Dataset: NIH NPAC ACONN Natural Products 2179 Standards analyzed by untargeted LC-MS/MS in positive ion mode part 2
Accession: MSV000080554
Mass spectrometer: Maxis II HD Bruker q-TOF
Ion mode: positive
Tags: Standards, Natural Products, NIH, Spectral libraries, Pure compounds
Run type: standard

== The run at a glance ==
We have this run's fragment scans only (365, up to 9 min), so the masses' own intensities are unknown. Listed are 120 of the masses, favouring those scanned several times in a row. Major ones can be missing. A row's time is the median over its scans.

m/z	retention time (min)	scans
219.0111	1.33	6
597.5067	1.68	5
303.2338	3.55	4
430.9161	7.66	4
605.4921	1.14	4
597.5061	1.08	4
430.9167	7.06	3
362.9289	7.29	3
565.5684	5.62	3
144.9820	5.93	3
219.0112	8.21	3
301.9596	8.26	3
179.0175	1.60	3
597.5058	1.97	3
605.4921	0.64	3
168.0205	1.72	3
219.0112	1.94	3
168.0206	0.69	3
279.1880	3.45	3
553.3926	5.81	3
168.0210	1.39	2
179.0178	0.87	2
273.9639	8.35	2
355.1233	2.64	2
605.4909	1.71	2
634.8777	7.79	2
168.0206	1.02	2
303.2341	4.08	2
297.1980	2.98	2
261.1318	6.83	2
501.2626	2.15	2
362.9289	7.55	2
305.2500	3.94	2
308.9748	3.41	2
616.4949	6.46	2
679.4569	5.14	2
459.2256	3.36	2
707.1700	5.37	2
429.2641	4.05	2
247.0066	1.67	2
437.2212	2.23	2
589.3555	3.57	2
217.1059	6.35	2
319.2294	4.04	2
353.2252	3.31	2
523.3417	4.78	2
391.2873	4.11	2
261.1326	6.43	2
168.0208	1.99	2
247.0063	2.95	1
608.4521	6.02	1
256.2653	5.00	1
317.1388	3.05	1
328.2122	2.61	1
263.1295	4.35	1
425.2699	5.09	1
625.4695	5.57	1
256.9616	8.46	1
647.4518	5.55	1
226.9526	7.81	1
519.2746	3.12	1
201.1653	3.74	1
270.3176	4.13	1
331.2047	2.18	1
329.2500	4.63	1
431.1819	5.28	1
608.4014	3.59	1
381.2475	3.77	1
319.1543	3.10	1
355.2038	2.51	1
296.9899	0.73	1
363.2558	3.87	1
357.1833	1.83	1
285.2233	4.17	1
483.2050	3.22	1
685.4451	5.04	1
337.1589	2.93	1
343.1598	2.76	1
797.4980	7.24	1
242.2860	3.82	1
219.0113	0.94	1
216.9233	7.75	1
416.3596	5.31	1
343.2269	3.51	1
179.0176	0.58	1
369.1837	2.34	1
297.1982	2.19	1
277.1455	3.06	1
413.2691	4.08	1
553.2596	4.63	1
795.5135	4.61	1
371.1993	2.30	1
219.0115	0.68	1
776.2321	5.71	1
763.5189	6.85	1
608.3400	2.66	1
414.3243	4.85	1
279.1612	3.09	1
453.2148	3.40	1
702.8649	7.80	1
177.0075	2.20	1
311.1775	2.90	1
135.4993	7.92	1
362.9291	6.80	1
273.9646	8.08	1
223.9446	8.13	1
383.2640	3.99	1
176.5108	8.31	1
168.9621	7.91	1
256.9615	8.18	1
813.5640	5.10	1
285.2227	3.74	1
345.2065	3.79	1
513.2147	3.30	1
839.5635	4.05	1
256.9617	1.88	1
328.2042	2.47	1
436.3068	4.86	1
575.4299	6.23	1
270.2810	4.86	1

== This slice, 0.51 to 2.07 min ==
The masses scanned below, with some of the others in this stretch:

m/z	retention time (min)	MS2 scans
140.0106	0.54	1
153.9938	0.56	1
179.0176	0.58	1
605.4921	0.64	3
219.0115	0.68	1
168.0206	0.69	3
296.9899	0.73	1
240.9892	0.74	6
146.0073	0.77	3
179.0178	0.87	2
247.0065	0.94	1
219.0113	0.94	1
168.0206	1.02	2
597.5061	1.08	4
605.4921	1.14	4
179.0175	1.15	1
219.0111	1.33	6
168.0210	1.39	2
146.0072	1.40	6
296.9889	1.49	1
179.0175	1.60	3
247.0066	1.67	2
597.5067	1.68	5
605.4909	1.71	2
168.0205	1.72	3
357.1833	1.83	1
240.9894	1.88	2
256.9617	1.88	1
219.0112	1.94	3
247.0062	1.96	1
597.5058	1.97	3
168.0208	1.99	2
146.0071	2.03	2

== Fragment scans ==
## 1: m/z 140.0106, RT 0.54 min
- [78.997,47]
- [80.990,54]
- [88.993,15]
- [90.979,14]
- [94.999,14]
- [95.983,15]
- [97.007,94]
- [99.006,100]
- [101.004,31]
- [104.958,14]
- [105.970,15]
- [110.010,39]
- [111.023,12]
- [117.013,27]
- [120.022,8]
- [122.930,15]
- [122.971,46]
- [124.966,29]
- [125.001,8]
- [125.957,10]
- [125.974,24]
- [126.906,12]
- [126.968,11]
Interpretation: Ion formula probably C2H7NO4P+. A better scan would help confirm this. Much of the strong signal is not assigned to this ion.

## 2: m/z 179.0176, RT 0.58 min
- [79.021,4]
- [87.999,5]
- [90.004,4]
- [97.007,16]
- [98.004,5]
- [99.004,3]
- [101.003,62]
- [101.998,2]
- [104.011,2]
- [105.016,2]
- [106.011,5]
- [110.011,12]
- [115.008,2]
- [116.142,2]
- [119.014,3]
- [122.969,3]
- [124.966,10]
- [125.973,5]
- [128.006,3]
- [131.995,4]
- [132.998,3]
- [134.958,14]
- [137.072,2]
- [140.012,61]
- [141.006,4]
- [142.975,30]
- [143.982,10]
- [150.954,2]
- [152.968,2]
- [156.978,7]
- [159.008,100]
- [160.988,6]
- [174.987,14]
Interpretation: Ion formula probably C4H12NaO2S2+. This ion alone may not settle the call. Much of the strong signal is not assigned to this ion.

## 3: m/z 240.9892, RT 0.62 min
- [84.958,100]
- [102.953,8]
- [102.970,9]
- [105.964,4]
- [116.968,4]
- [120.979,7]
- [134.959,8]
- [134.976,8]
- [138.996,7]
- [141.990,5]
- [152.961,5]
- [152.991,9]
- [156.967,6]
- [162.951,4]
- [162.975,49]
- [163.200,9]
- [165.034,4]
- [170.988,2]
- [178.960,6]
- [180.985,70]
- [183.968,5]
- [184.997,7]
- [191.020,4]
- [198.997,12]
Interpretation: Reads as inorganic or metal-containing ion. (p = 0.80)

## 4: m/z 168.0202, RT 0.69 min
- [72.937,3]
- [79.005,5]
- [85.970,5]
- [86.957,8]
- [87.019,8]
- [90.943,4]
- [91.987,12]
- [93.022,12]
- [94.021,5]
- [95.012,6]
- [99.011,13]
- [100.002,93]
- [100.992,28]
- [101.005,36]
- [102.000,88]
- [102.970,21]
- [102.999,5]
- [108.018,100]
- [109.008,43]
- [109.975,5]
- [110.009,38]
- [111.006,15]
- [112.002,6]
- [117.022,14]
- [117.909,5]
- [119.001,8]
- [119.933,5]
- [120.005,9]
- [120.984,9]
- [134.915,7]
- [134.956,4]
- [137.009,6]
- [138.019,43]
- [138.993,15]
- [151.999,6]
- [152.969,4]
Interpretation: Reads as magnesium adduct ion (MgC5H8N2OS+). (p = 0.67)

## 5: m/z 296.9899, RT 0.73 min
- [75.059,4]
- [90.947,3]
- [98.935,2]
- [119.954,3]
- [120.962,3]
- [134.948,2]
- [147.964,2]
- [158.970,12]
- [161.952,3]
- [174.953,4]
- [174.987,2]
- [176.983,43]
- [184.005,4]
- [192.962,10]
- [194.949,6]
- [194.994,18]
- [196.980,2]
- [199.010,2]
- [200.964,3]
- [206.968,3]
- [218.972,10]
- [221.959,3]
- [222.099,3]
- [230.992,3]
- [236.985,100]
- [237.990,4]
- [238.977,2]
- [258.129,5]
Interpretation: Reads as inorganic or metal-containing ion. (p = 0.80)

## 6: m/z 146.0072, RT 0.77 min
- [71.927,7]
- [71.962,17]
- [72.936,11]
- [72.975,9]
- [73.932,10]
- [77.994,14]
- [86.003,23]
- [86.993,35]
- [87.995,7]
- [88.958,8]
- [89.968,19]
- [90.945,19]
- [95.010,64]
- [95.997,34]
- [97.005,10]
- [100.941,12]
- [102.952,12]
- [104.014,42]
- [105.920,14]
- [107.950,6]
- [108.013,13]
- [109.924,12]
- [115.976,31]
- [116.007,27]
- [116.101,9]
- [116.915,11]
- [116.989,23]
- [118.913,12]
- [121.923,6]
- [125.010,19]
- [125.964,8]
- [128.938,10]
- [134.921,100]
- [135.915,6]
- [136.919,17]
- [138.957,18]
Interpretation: Reads as inorganic or metal-containing ion. A better scan would help confirm this. (p = 0.74)

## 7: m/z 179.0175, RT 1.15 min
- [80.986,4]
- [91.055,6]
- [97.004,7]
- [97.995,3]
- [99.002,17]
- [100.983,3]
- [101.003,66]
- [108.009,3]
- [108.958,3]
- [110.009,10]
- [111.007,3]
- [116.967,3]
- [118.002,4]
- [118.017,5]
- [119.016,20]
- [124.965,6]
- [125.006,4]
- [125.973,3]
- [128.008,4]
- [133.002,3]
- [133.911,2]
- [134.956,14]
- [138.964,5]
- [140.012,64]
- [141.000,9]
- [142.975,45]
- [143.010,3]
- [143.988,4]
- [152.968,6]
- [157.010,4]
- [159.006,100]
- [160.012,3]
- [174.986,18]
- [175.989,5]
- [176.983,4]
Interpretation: Ion formula probably C4H12NaO2S2+. A better scan would help confirm this. Much of the strong signal is not assigned to this ion.

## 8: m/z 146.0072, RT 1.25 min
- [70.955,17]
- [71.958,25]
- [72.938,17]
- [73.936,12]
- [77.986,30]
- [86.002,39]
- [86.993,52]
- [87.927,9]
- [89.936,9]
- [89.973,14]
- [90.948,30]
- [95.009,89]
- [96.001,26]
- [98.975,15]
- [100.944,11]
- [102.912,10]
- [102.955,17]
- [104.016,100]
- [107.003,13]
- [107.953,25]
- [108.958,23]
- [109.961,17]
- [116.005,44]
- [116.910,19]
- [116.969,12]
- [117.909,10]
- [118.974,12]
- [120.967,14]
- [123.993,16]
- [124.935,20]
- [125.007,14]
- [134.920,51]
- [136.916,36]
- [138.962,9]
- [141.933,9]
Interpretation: Reads as inorganic or metal-containing ion. A better scan would help confirm this. (p = 0.78)

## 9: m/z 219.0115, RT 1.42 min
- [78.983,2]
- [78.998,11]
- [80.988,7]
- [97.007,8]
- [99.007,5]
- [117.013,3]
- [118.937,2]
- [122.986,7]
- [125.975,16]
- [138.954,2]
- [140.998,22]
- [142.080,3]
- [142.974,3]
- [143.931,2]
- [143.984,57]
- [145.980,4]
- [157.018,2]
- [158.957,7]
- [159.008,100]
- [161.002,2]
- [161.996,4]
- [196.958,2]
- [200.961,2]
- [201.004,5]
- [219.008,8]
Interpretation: Reads as inorganic or metal-containing ion. A better scan would help confirm this. (p = 0.72)

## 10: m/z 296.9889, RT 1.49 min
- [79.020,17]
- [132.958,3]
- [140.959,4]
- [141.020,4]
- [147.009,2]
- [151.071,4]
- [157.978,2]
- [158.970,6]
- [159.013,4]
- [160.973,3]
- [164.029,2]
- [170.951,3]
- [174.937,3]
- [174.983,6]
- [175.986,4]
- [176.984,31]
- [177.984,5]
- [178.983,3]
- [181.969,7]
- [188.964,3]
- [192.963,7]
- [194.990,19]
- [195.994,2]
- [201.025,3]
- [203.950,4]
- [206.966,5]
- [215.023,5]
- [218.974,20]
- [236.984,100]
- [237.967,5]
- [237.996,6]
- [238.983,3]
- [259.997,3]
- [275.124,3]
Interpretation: Reads as inorganic or metal-containing ion. (p = 0.80)

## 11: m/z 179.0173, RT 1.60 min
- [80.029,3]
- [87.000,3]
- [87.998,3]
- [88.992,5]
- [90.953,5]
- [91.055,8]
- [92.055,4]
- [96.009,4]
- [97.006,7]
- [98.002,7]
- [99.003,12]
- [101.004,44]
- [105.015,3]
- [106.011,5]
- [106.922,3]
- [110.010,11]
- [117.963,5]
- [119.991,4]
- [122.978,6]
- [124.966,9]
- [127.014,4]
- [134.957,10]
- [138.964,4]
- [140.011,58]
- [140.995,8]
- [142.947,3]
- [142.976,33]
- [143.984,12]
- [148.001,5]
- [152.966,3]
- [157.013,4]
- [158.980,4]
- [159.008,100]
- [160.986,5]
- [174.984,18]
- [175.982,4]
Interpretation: Ion formula probably C4H12NaO2S2+. A better scan would help confirm this. Much of the strong signal is not assigned to this ion.

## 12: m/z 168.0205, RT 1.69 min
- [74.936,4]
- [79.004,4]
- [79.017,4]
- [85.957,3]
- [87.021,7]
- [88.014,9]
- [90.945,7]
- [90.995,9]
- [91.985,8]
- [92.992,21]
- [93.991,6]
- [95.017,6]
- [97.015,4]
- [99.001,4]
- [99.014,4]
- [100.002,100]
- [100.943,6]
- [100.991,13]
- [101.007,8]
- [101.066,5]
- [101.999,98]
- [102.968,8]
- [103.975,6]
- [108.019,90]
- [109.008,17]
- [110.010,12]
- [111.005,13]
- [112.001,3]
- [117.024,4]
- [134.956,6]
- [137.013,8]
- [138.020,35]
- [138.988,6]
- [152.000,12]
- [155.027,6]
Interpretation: Reads as magnesium adduct ion (MgC5H8N2OS+). (p = 0.67)

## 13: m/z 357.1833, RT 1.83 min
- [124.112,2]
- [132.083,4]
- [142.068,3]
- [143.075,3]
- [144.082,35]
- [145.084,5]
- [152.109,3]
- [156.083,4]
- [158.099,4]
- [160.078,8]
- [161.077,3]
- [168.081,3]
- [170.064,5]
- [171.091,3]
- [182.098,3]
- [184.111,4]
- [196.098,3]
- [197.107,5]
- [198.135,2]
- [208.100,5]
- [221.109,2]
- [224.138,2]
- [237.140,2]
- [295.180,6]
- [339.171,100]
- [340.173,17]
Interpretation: Ion formula probably C20H25N2O4+. (p = 0.60).
Annotated peaks: m/z 132.083 C9H10N+ | m/z 144.082 C10H10N+ | m/z 160.078 C10H10NO+ | m/z 197.107 C13H13N2+ | m/z 295.180 C19H23N2O+ (loss of CH2O3) | m/z 339.171 C20H23N2O3+ (loss of H2O)

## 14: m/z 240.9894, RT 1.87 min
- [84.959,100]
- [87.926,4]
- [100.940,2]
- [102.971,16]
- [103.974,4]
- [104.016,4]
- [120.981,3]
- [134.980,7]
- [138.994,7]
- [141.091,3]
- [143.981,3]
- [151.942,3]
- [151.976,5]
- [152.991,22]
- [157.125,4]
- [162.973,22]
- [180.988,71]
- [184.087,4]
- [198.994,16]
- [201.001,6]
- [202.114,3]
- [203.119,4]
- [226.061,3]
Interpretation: Reads as inorganic or metal-containing ion. (p = 0.80)

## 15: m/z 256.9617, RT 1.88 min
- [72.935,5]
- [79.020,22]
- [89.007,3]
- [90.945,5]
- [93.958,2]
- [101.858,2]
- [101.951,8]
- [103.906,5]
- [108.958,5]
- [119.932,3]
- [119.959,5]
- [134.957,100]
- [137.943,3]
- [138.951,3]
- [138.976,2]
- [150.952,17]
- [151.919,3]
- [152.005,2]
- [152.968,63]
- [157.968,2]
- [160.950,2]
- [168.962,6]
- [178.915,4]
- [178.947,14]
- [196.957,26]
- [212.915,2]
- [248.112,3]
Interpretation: Reads as inorganic or metal-containing ion. (p = 0.80)

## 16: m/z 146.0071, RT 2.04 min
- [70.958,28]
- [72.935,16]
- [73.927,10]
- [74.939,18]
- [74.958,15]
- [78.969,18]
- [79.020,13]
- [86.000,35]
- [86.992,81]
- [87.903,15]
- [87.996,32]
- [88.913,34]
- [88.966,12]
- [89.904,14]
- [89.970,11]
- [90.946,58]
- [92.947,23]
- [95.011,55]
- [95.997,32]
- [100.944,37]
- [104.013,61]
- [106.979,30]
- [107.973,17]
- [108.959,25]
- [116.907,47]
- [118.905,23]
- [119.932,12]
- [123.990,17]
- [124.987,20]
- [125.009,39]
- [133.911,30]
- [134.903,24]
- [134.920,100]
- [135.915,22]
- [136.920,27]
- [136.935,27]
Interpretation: Reads as inorganic or metal-containing ion. A better scan would help confirm this. (p = 0.76)

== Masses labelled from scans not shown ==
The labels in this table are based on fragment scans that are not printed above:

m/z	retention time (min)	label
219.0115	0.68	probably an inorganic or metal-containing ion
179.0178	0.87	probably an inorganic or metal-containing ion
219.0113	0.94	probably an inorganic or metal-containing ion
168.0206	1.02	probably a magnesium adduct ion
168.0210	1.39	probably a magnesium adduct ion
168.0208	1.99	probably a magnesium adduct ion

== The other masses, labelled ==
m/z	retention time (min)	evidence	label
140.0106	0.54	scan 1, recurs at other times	tentatively C2H7NO4P+ (the spectrum may be mixed) (perhaps background, or a peak's tail)
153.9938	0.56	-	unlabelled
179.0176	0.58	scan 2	tentatively C4H12NaO2S2+ (the spectrum may be mixed)
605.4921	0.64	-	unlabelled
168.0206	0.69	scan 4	probably a magnesium adduct ion
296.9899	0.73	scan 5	probably an inorganic or metal-containing ion
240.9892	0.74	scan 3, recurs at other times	probably an inorganic or metal-containing ion (perhaps background, or a peak's tail)
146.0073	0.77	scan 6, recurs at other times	probably an inorganic or metal-containing ion (perhaps background, or a peak's tail)
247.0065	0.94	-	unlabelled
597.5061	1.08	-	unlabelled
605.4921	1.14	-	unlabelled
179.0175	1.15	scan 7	tentatively C4H12NaO2S2+ (the spectrum may be mixed)
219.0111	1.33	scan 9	probably an inorganic or metal-containing ion
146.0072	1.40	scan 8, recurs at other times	probably an inorganic or metal-containing ion (perhaps background, or a peak's tail)
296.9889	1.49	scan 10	probably an inorganic or metal-containing ion
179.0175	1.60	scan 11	tentatively C4H12NaO2S2+ (the spectrum may be mixed)
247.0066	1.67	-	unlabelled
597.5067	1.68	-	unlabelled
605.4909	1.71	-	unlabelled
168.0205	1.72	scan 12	probably a magnesium adduct ion
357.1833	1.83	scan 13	tentatively C20H25N2O4+
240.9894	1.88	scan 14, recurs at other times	probably an inorganic or metal-containing ion (perhaps background, or a peak's tail)
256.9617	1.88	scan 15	probably an inorganic or metal-containing ion
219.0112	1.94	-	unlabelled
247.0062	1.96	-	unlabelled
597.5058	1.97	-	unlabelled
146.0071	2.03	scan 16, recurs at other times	probably an inorganic or metal-containing ion (perhaps background, or a peak's tail)